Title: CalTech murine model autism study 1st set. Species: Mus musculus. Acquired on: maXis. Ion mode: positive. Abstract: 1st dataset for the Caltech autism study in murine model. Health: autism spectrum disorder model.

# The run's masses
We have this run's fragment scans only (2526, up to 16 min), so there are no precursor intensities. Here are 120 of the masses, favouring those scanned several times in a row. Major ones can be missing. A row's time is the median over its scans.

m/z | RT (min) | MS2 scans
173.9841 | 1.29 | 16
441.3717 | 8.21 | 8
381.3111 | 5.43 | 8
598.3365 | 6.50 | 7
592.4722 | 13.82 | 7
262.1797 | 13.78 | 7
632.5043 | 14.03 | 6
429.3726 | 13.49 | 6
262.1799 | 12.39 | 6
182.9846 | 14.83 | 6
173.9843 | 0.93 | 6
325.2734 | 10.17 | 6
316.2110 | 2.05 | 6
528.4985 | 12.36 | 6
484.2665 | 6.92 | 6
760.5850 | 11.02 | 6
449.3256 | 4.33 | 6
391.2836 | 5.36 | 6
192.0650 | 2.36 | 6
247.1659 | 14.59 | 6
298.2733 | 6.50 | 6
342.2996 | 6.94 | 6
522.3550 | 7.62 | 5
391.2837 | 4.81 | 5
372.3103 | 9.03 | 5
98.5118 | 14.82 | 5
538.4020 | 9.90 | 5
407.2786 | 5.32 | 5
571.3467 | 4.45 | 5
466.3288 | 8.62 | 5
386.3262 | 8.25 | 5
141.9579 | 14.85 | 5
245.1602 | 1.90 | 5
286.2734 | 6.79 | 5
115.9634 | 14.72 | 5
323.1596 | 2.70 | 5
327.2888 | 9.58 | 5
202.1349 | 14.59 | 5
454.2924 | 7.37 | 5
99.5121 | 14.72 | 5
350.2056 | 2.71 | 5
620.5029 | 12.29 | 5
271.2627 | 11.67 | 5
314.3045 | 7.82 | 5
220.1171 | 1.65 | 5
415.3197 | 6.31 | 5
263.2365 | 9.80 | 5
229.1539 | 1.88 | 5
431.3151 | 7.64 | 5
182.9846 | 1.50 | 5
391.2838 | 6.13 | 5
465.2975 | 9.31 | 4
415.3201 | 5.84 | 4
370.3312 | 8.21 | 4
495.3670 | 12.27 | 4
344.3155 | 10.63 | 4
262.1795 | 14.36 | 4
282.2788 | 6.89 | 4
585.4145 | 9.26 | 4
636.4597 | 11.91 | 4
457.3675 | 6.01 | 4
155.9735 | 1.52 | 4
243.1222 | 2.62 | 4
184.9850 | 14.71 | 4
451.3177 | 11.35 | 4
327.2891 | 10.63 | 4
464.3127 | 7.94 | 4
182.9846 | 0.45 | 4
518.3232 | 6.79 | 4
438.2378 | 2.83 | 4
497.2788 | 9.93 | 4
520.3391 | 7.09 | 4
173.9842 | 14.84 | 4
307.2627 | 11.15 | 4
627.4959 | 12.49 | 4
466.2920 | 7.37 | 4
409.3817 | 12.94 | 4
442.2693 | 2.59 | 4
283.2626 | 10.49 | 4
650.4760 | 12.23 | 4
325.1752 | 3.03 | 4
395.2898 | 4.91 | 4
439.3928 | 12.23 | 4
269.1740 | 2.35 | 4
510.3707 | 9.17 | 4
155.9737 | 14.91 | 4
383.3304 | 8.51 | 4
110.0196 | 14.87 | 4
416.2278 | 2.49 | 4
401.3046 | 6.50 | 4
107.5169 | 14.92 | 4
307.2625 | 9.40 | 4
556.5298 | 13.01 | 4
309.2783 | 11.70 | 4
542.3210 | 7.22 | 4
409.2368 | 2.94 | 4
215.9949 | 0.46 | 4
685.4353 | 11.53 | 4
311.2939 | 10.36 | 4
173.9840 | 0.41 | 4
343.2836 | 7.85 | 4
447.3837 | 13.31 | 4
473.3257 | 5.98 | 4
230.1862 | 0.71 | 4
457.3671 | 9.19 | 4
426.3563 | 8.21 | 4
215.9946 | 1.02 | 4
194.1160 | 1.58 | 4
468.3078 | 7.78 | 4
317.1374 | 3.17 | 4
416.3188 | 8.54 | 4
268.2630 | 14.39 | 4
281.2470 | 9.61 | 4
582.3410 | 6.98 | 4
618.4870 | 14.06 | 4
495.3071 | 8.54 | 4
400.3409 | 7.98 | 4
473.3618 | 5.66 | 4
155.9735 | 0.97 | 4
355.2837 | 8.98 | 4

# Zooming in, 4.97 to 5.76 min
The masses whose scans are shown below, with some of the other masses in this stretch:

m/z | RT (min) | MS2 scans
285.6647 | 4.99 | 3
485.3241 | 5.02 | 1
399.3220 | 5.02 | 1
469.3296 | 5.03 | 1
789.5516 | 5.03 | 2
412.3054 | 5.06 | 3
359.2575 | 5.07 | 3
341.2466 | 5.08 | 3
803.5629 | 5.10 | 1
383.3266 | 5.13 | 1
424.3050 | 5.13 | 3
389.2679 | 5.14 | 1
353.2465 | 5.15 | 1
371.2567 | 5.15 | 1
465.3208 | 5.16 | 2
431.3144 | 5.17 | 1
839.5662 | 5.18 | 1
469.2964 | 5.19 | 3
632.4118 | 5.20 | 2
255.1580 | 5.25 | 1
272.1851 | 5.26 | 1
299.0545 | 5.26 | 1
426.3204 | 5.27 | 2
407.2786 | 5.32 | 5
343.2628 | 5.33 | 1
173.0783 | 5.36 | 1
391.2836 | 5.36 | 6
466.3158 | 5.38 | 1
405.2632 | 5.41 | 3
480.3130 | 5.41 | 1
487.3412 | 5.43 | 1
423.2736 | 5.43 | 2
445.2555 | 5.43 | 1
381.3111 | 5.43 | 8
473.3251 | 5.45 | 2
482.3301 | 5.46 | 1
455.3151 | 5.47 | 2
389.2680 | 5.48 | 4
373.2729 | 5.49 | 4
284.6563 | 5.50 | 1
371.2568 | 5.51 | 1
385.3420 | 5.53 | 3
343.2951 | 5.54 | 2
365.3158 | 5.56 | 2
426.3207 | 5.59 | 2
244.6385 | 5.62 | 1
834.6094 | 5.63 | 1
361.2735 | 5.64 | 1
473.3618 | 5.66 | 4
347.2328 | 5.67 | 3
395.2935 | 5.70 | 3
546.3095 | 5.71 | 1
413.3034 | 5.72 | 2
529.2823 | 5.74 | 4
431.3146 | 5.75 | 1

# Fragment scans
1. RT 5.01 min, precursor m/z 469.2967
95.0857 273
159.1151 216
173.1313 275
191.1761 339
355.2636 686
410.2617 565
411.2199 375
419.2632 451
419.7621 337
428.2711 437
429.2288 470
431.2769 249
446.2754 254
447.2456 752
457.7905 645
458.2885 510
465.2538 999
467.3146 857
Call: By mass alone: 173.1313 C13H17+, 95.0857 C7H11+.

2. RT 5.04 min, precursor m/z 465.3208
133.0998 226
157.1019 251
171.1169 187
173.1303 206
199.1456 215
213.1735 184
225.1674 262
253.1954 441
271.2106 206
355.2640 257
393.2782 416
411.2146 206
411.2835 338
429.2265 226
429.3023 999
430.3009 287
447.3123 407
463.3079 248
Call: Ion formula C27H45O6+; adduct and structure open.

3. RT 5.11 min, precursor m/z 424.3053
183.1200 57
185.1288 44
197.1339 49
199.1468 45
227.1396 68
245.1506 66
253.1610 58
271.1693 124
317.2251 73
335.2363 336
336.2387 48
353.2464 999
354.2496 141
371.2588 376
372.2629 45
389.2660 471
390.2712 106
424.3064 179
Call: [M+NH4]+ of C24H38O5; best candidate, uncertain: 7-Ketodeoxycholic acid, CC(CCC(=O)O)C1CCC2C3C(=O)CC4CC(O)CCC4(C)C3CC(O)C12C. Estimated probability 0.65. Class: Steroids and steroid derivatives.
Candidates for C24H38O5 [M+NH4]+, with the chance of each: 7-Ketodeoxycholic acid, CC(CCC(=O)O)C1CCC2C3C(=O)CC4CC(O)CCC4(C)C3CC(O)C12C: 0.65; something else: 0.35

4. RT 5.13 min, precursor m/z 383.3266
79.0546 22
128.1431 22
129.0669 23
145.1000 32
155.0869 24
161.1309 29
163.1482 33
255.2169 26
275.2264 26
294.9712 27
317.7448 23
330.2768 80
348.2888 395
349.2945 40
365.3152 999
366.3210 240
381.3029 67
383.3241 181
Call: C22H43N2O3+; most likely C22H42N2O3 as [M+H]+. No structure assigned. Estimated probability 0.93.

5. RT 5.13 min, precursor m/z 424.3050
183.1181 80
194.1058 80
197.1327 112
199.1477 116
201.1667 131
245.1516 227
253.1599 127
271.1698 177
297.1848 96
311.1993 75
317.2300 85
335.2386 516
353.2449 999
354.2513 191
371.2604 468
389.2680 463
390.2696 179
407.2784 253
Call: Losses from the precursor: NH3 to 407.2784, H2O + NH3 to 389.2680. [M+NH4]+ of C24H38O5; best candidate, uncertain: 7-Ketodeoxycholic acid, CC(CCC(=O)O)C1CCC2C3C(=O)CC4CC(O)CCC4(C)C3CC(O)C12C.

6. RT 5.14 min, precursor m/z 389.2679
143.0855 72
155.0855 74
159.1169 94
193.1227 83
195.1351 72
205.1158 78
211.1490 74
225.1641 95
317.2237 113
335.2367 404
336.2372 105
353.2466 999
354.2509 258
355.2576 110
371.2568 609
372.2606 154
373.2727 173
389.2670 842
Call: Ion formula C24H37O4+; adduct and structure open. Estimated probability 1.00. Class: Steroids and steroid derivatives.

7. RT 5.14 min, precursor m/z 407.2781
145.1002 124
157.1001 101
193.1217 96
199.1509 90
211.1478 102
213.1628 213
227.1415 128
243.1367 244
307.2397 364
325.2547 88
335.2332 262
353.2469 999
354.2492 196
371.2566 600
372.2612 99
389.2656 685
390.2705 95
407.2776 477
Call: Tentative: 3-alpha-7-beta-12-keto (C24H38O5, [M+H]+), CC(CCC(=O)O)C1CCC2C3C(O)CC4CC(O)CCC4(C)C3CC(=O)C12C, or a close isomer. Class: Lipids and lipid-like molecules > Steroids and steroid derivatives.

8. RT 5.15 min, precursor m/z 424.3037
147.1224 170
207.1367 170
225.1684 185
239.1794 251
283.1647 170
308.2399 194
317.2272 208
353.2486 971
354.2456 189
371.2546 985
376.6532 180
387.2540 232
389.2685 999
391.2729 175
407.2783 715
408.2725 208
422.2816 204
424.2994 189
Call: Losses from the precursor: NH3 to 407.2783. Best ion formula, uncertain: C24H42NO5+.

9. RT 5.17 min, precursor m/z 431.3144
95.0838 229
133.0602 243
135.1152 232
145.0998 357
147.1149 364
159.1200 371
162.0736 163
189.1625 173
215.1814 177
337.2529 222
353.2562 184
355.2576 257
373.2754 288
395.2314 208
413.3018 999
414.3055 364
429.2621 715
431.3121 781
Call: Best ion formula, uncertain: C27H43O4+.

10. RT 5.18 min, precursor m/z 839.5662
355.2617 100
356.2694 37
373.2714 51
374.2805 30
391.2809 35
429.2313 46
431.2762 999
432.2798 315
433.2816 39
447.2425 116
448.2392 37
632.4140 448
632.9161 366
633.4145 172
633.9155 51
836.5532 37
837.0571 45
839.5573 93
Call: Ion formula C48H80NaO10+; adduct and structure open. Estimated probability 1.00. Class: Steroids and steroid derivatives.

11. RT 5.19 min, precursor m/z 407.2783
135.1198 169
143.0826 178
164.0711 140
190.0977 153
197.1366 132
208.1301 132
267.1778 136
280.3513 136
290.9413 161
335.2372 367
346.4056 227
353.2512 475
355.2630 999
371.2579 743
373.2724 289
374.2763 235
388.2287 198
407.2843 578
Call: Losses from the precursor: 2 H2O to 371.2579.

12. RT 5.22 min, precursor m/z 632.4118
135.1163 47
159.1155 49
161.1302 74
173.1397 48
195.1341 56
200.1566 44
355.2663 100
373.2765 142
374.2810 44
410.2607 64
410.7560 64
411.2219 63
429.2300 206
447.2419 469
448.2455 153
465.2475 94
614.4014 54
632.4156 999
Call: Losses from the precursor: H2O to 614.4014. By mass alone: 135.1163 C10H15+.

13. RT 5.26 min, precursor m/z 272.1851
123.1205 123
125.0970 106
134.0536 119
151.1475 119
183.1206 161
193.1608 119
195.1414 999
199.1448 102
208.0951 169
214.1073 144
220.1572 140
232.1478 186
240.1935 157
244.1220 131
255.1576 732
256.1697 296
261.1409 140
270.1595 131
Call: Losses from the precursor: NH3 to 255.1576. Best ion formula, uncertain: C14H26NO4+. Much of the strong signal is not assigned to this ion.

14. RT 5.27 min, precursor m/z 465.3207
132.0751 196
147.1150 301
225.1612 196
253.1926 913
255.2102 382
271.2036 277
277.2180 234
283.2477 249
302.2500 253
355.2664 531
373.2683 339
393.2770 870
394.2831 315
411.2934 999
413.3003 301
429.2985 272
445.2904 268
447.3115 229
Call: Losses from the precursor: H2O to 447.3115, 2 H2O to 429.2985. Ion formula C27H45O6+; adduct and structure open.

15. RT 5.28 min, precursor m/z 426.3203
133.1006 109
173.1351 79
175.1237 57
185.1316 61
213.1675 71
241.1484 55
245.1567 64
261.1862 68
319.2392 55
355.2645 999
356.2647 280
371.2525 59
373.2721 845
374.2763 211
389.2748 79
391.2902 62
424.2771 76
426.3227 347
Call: Ion formula C24H44NO5+; adduct and structure open. This scan alone may not settle the call.

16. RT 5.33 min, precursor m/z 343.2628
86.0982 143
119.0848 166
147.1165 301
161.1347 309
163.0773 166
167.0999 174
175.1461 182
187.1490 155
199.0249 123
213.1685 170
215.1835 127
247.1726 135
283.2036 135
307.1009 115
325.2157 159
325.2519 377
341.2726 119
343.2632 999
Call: Losses from the precursor: H2O to 325.2519. By mass alone: 147.1165 C11H15+, 119.0848 C9H11+.

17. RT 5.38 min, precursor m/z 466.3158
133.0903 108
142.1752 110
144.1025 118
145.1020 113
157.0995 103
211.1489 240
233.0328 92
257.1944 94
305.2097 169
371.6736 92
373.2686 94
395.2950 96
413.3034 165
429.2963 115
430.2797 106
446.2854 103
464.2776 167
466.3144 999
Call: Best ion formula, uncertain: C26H44NO6+. The call may need more than this one scan.

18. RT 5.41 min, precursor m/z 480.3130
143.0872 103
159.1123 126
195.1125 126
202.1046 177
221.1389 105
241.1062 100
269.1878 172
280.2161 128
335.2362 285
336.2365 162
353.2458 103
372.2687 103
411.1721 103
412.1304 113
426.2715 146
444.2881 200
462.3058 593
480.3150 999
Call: Best ion formula, uncertain: C27H46NO4S+. This scan alone may not settle the call.

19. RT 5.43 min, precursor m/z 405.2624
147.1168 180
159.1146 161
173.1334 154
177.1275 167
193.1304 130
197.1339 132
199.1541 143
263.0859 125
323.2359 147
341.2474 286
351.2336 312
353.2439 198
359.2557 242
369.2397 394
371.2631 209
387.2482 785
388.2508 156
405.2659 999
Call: Losses from the precursor: 2 H2O to 369.2397, CH2O2 to 359.2557, CH2O2 + H2O to 341.2474. By mass alone: 147.1168 C11H15+.

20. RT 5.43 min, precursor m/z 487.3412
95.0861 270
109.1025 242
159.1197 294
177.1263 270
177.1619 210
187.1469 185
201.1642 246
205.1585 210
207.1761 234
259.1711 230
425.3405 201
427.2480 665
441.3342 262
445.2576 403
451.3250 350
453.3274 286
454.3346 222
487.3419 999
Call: Losses from the precursor: CH2O2 to 441.3342. Ion formula C30H47O5+; adduct and structure open. Much of the strong signal is not assigned to this ion.

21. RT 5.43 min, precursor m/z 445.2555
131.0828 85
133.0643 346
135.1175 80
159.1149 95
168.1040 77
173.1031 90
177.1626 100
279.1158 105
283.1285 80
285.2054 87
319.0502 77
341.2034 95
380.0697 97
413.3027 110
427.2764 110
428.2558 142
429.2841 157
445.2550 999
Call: Ion formula C24H38NaO6+; adduct and structure open. This ion alone may not settle the call.

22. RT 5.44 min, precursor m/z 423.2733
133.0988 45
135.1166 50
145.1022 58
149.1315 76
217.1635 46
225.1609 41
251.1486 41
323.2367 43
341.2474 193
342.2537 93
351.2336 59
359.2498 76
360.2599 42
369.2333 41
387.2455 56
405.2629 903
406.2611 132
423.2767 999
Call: Losses from the precursor: H2O to 405.2629. By mass alone: 149.1315 C11H17+, 135.1166 C10H15+.

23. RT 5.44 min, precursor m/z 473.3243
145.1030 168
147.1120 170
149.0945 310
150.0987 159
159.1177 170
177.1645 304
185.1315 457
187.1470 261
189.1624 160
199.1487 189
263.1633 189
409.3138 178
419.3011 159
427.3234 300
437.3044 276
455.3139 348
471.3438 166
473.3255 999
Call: Losses from the precursor: H2O to 455.3139, 2 H2O to 437.3044. Ion formula C29H45O5+; adduct and structure open.

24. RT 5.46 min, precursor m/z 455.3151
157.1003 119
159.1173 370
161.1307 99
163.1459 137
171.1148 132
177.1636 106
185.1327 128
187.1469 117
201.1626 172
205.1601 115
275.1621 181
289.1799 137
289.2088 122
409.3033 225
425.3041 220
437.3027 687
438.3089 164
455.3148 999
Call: Ion formula C29H43O4+; adduct and structure open. Estimated probability 1.00.

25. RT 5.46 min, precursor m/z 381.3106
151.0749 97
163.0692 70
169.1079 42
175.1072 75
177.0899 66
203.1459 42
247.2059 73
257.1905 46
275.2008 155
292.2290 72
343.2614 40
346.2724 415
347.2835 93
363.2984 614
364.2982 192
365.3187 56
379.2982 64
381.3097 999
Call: Losses from the precursor: H2O to 363.2984, H2O + NH3 to 346.2724. Best ion formula, uncertain: C22H41N2O3+. Estimated probability 0.82.

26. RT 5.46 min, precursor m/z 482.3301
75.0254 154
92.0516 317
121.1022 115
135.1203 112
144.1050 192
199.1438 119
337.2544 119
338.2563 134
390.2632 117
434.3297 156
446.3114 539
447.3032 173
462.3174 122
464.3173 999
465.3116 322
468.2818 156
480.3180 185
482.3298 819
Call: Losses from the precursor: H2O to 464.3173.

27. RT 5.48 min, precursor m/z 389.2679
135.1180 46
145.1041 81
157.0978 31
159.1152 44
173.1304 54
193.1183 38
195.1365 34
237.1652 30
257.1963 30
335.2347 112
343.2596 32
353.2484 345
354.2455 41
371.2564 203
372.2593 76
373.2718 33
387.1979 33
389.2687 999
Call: Ion formula C24H37O4+; adduct and structure open. Estimated probability 1.00. Class: Steroids and steroid derivatives.
Candidates, with the chance of each: CC(CCC(=O)O)C1CCC2C3C(O)C(O)C4CC(O)CCC4(C)C3CC(O)C12C as [M+H-2H2O]+: 0.22; 3,12-Diketocholanic acid, CC(CCC(=O)O)C1CCC2C3CCC4CC(=O)CCC4(C)C3CC(=O)C12C as [M+H]+: 0.05; 3beta,7alpha,12alpha-Trihydroxychol-5-en-24-oic Acid, CC(CCC(=O)O)C1CCC2C3C(O)C=C4CC(O)CCC4(C)C3CC(O)C12C as [M+H-H2O]+: 0.04; something else: 0.69

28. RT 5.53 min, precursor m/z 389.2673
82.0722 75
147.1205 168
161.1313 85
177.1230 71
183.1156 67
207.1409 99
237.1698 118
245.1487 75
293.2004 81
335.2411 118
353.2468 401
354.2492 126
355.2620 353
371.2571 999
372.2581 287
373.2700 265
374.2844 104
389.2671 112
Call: Losses from the precursor: H2O to 371.2571, 2 H2O to 353.2468. Ion formula C24H37O4+; adduct and structure open. This scan alone may not settle the call.

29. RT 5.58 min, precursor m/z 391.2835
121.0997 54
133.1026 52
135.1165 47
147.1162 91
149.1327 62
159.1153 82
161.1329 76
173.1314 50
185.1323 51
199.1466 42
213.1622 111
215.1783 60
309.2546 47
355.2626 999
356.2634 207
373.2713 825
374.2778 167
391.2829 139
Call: Ion formula C24H39O4+; adduct and structure open. Estimated probability 1.00. Class: Steroids and steroid derivatives.

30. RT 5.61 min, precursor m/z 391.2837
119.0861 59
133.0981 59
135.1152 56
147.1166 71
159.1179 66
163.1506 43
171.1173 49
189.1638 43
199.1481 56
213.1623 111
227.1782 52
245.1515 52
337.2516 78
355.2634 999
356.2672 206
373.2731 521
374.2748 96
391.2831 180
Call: Ion formula C24H39O4+; adduct and structure open. Estimated probability 1.00. Class: Steroids and steroid derivatives.

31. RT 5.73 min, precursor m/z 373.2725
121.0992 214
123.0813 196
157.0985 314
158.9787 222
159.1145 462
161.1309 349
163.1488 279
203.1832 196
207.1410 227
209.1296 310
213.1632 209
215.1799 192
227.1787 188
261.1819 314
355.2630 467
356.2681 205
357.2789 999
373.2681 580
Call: Losses from the precursor: H2O to 355.2630.

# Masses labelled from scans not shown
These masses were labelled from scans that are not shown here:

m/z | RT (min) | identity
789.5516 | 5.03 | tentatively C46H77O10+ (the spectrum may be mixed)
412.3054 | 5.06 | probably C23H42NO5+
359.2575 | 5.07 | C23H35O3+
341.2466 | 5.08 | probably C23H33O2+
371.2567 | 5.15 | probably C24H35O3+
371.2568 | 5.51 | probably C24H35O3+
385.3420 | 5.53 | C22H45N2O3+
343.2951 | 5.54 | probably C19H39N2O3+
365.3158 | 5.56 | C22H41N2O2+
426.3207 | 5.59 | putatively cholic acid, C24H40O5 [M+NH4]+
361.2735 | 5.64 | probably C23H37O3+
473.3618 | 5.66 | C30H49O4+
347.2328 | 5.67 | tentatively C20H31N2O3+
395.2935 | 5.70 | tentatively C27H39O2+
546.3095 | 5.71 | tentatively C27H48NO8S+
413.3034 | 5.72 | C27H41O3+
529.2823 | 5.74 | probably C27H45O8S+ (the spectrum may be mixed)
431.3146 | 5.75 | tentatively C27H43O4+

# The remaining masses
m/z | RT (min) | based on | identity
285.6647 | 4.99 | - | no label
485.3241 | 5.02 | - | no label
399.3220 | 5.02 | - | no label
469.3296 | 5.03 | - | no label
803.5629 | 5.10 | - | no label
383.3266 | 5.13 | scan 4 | probably C22H42N2O3 [M+H]+
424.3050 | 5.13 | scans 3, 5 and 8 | tentatively 7-Ketodeoxycholic acid, C24H38O5 [M+NH4]+
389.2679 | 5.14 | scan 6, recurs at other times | C24H37O4+ (perhaps background, or a peak's tail)
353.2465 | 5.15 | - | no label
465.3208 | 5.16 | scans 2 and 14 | probably C27H45O6+
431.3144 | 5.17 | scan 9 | tentatively C27H43O4+
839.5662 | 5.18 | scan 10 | C48H80NaO10+
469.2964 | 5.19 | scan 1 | no label
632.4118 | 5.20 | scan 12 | no label
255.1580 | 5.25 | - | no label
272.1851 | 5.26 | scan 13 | tentatively C14H26NO4+ (the spectrum may be mixed)
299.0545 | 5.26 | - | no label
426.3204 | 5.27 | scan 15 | probably C24H44NO5+
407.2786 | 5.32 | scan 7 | tentatively 3-alpha-7-beta-12-keto or an isomer, C24H38O5 [M+H]+
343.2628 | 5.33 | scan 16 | no label
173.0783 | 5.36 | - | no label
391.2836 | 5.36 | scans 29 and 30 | C24H39O4+
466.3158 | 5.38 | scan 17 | tentatively C26H44NO6+
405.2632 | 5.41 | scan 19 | no label
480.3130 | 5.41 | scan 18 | tentatively C27H46NO4S+
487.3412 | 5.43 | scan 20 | probably C30H47O5+ (the spectrum may be mixed)
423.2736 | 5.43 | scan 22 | no label
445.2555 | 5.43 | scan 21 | probably C24H38NaO6+
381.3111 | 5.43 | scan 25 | tentatively C22H41N2O3+
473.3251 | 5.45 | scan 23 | probably C29H45O5+
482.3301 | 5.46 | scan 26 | no label
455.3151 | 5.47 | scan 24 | C29H43O4+
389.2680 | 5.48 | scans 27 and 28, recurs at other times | C24H37O4+ (perhaps background, or a peak's tail)
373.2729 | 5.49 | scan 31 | no label
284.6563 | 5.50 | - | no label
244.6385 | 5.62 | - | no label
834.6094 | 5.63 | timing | probably [2M+NH4]+ of the molecule that gives 426.3207 (putatively cholic acid)

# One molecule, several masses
- At 5.59 min, 2 masses probably come from one molecule, putatively cholic acid (C24H40O5): 426.3207 [M+NH4]+ and 834.6094 [2M+NH4]+.